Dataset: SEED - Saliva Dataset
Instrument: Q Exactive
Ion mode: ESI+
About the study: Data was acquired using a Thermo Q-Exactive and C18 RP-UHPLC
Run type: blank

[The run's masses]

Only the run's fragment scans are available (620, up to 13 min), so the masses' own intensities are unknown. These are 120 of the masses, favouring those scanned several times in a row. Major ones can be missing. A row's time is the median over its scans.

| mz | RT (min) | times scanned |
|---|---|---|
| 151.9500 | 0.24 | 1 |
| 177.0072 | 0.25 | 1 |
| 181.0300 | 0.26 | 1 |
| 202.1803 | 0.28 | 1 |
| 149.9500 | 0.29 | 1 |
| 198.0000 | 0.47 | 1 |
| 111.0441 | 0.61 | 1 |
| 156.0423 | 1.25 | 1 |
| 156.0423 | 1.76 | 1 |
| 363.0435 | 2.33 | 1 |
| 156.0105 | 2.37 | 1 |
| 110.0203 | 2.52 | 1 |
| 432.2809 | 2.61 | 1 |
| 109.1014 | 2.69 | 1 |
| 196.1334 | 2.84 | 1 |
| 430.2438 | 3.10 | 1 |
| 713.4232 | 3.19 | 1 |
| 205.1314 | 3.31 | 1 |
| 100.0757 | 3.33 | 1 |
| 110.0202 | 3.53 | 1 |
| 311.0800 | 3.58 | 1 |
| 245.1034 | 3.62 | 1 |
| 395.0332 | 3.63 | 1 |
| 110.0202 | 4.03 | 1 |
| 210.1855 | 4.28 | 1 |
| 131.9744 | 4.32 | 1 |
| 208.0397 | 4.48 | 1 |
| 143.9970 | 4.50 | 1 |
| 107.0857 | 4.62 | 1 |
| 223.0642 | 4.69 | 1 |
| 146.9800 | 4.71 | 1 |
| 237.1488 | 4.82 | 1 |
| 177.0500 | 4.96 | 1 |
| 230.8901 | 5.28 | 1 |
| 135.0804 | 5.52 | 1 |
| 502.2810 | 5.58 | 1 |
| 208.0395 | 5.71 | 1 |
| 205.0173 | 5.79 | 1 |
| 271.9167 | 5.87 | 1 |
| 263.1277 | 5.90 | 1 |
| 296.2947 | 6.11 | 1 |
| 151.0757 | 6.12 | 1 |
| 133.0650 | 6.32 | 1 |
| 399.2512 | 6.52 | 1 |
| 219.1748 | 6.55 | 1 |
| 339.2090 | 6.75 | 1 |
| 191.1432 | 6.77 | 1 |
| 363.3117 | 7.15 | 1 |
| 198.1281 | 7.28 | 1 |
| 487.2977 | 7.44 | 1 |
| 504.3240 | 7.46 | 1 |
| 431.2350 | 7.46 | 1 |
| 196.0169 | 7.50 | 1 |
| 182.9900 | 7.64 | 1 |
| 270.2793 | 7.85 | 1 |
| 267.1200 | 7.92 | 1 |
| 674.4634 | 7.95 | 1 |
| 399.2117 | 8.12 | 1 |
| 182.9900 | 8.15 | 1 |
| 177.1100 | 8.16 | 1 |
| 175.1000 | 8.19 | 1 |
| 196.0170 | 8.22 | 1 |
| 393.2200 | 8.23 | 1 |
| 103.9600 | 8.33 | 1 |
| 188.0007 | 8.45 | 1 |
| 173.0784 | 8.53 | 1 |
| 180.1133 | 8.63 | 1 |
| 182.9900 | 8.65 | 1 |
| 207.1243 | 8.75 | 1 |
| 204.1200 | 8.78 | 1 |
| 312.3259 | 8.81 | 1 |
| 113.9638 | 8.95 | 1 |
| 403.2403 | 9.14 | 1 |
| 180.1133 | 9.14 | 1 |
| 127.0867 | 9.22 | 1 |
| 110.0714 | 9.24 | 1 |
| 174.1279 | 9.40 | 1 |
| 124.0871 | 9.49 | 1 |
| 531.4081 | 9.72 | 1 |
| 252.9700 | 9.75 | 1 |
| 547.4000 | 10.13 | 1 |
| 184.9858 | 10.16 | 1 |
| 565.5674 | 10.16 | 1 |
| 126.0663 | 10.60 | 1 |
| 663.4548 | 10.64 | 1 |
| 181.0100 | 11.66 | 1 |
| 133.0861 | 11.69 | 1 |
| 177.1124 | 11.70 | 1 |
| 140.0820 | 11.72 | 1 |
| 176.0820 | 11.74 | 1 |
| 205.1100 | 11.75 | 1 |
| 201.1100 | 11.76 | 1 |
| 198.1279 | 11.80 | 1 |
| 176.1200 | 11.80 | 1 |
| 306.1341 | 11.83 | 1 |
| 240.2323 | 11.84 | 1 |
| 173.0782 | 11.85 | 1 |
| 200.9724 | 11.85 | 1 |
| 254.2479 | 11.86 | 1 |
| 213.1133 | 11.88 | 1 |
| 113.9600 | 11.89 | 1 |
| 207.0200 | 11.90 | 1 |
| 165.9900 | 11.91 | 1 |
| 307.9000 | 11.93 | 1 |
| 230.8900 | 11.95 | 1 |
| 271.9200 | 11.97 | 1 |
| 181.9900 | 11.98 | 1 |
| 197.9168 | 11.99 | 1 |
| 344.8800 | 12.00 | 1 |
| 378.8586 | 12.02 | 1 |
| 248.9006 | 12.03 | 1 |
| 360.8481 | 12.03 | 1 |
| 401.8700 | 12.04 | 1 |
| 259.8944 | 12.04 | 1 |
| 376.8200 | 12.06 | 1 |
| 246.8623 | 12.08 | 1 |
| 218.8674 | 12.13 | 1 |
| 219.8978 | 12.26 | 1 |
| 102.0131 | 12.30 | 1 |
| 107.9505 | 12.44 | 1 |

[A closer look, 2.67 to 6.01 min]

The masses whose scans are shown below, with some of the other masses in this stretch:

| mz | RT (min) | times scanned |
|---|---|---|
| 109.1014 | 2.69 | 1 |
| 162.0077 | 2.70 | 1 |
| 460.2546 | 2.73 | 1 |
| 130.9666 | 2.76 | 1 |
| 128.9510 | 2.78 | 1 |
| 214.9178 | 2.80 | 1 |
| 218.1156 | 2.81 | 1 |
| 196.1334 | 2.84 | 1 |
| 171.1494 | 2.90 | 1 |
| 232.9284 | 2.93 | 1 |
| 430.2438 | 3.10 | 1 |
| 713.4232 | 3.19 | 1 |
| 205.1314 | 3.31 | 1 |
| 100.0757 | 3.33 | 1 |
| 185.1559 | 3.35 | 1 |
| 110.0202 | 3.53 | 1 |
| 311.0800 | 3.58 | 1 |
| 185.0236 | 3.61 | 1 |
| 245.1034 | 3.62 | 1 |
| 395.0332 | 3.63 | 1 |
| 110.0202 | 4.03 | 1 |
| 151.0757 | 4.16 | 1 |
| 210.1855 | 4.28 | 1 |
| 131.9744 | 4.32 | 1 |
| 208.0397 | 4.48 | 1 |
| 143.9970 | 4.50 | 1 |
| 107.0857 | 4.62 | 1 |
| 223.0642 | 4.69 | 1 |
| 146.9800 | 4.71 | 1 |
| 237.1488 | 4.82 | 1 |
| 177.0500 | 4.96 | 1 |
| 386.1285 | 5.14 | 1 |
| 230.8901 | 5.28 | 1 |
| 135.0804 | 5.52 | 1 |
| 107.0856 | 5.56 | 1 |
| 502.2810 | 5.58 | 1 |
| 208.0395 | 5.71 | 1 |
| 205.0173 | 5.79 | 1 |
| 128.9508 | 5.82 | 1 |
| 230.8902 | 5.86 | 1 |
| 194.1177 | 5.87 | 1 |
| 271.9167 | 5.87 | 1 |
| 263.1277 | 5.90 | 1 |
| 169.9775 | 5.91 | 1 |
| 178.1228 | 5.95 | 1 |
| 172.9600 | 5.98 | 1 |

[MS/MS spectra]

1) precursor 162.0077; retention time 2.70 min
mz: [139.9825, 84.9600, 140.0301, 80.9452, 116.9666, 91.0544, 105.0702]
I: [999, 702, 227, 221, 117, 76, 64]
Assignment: Likely inorganic or metal-containing ion.

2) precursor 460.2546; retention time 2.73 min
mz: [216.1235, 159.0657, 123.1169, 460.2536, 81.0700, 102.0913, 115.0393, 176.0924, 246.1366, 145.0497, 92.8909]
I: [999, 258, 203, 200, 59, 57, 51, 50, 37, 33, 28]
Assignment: Ion formula probably C22H38NO9+.
Assigned peaks:
- 81.0700 = C6H9+
- 102.0913 = C5H12NO+
- 115.0393 = C5H7O3+
- 123.1169 = C9H15+
- 159.0657 = C7H11O4+
- 176.0924 = C7H14NO4+
- 216.1235 = C10H18NO4+
- 460.2536 = precursor

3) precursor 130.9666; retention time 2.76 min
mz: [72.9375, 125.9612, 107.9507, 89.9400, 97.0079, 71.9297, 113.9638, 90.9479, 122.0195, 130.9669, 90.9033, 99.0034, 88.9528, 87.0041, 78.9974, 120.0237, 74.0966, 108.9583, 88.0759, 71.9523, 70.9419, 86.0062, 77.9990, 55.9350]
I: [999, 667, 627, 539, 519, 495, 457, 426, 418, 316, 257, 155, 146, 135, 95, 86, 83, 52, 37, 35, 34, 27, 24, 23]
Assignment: Likely iron adduct ion: FeC2H5NO2+.

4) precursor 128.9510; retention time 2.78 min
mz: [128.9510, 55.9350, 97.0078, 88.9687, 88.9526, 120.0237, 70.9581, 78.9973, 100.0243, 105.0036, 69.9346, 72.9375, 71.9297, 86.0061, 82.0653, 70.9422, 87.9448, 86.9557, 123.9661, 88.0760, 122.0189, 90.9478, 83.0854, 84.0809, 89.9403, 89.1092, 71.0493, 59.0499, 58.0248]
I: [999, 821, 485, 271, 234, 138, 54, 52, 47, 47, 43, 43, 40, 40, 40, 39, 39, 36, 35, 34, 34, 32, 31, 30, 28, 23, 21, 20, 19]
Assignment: Likely inorganic or metal-containing ion.

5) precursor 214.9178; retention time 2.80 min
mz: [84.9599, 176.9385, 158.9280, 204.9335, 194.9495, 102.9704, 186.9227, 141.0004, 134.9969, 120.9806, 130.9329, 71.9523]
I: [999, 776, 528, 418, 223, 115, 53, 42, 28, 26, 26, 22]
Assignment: Likely inorganic or metal-containing ion.

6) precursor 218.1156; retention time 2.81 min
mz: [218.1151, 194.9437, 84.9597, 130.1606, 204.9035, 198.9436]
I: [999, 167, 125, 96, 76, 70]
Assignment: The ion is C11H17NNaO2+. This ion alone may not settle the call.

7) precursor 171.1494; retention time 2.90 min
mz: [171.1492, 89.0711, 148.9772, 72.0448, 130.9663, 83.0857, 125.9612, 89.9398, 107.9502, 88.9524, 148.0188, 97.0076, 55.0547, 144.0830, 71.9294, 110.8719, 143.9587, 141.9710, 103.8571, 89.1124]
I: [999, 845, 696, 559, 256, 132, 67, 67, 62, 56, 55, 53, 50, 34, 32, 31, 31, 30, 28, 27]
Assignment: Tentatively 3-Cyclohexyl-1,1-dimethylurea, CN(C)C(=O)NC1CCCCC1 (C9H18N2O, [M+H]+).
Assigned peaks:
- 55.0547 = C4H7+
- 72.0448 = C3H6NO+
- 83.0857 = C6H11+
- 89.0711 = C3H9N2O+
- 171.1492 = precursor
Possible structures for C9H18N2O [M+H]+ (probability):
- 3-Cyclohexyl-1,1-dimethylurea, CN(C)C(=O)NC1CCCCC1, p=0.59
- something else, p=0.41

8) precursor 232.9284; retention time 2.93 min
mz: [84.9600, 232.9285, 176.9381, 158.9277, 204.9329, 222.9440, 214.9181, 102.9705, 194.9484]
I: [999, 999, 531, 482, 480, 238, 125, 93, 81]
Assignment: Likely inorganic or metal-containing ion.

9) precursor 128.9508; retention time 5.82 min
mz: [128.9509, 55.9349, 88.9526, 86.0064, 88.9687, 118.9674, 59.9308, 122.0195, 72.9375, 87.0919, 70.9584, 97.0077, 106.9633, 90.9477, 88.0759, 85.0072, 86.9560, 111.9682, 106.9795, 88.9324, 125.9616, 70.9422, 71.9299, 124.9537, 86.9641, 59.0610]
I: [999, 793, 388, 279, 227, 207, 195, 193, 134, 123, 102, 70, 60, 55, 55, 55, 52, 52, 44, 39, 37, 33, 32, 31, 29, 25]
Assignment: Likely inorganic or metal-containing ion.

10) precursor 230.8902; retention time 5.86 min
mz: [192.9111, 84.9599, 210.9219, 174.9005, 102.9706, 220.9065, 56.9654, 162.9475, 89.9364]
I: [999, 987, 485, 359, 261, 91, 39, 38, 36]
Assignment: Likely inorganic or metal-containing ion.

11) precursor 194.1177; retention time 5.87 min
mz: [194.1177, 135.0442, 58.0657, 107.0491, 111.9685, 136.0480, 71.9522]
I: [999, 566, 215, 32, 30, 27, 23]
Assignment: Tentatively (4-carboxyphenyl)methyl-trimethylazanium, C[N+](C)(C)Cc1ccc(C(=O)O)cc1 (C11H16NO2, [M]+).
Assigned peaks:
- 58.0657 = C3H8N+
- 107.0491 = C7H7O+
- 135.0442 = C8H7O2+
- 194.1177 = precursor
Possible structures for C11H16NO2 [M]+ (probability):
- (4-carboxyphenyl)methyl-trimethylazanium, C[N+](C)(C)Cc1ccc(C(=O)O)cc1, p=0.58
- (3-carboxyphenyl)methyl-trimethylazanium, C[N+](C)(C)Cc1cccc(C(=O)O)c1, p=0.06
- something else, p=0.36

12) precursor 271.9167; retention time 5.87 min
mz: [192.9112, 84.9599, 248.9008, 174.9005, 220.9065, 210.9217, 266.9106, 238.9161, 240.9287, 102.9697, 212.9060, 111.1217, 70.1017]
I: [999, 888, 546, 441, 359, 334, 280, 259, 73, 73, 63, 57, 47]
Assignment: Likely inorganic or metal-containing ion.

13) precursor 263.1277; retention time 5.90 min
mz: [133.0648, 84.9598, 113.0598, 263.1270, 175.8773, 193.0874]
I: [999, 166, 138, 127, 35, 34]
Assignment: Ion formula probably C15H19O4+.
Assigned peaks:
- 113.0598 = C6H9O2+
- 133.0648 = C9H9O+
- 263.1270 = precursor

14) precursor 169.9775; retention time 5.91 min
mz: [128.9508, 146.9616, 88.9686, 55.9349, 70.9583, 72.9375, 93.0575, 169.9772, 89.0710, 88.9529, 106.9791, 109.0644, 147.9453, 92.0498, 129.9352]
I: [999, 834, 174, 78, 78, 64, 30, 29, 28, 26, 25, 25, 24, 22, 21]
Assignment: Likely inorganic or metal-containing ion.

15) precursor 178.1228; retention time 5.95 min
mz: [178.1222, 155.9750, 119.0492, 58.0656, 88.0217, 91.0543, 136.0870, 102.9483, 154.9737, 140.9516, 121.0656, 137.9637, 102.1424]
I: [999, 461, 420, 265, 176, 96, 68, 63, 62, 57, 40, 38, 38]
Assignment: The ion is C11H16NO+.

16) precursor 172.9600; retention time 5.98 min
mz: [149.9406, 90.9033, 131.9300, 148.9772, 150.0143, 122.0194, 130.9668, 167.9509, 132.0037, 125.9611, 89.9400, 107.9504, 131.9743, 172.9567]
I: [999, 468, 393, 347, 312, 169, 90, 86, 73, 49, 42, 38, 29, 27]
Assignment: Likely inorganic or metal-containing ion.

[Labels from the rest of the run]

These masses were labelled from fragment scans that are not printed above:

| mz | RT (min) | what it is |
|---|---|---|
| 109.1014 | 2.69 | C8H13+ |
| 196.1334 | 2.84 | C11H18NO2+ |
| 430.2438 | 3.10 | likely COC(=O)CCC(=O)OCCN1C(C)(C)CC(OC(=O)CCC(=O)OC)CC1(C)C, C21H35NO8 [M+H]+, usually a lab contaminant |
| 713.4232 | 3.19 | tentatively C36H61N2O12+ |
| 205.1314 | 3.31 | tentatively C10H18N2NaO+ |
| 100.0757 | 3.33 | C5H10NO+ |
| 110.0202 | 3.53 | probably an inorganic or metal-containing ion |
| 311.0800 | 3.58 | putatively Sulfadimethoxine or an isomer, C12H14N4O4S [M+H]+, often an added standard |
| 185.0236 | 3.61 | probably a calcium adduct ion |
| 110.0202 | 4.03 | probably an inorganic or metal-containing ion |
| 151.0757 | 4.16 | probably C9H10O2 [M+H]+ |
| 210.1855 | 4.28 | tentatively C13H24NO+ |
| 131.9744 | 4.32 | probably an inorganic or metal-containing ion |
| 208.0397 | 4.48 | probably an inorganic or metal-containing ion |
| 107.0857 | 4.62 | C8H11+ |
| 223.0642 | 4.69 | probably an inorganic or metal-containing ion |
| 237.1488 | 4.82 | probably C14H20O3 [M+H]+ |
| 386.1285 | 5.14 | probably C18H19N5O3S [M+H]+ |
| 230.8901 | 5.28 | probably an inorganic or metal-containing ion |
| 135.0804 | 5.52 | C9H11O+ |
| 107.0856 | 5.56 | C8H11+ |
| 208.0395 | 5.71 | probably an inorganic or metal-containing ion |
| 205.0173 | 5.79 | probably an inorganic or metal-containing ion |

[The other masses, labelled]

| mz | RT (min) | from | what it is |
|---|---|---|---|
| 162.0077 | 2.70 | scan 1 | probably an inorganic or metal-containing ion |
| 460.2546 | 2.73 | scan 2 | tentatively C22H38NO9+ |
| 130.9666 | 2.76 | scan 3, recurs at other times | probably an iron adduct ion (perhaps background, or a peak's tail) |
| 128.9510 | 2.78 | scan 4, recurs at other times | probably an inorganic or metal-containing ion (perhaps background, or a peak's tail) |
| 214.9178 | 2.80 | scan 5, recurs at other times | probably an inorganic or metal-containing ion (perhaps background, or a peak's tail) |
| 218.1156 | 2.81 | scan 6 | probably C11H17NNaO2+ |
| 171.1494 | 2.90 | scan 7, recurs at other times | tentatively 3-Cyclohexyl-1,1-dimethylurea, C9H18N2O [M+H]+ (perhaps background, or a peak's tail) |
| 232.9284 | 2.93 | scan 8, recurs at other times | probably an inorganic or metal-containing ion (perhaps background, or a peak's tail) |
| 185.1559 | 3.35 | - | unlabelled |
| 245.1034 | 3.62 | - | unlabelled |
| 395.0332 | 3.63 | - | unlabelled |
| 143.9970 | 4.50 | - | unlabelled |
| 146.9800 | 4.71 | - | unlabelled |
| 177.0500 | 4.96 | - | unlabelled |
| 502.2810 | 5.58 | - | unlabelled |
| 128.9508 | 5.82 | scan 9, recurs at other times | probably an inorganic or metal-containing ion (perhaps background, or a peak's tail) |
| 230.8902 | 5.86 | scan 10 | probably an inorganic or metal-containing ion |
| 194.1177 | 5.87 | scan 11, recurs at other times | tentatively (4-carboxyphenyl)methyl-trimethylazanium, C11H16NO2 [M]+, usually a lab contaminant (perhaps background, or a peak's tail) |
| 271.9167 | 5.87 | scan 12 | probably an inorganic or metal-containing ion |
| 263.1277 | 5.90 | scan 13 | tentatively C15H19O4+ |
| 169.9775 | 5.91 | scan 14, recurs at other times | probably an inorganic or metal-containing ion (perhaps background, or a peak's tail) |
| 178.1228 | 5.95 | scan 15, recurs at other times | probably C11H16NO+ (perhaps background, or a peak's tail) |
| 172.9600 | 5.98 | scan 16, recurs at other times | probably an inorganic or metal-containing ion (perhaps background, or a peak's tail) |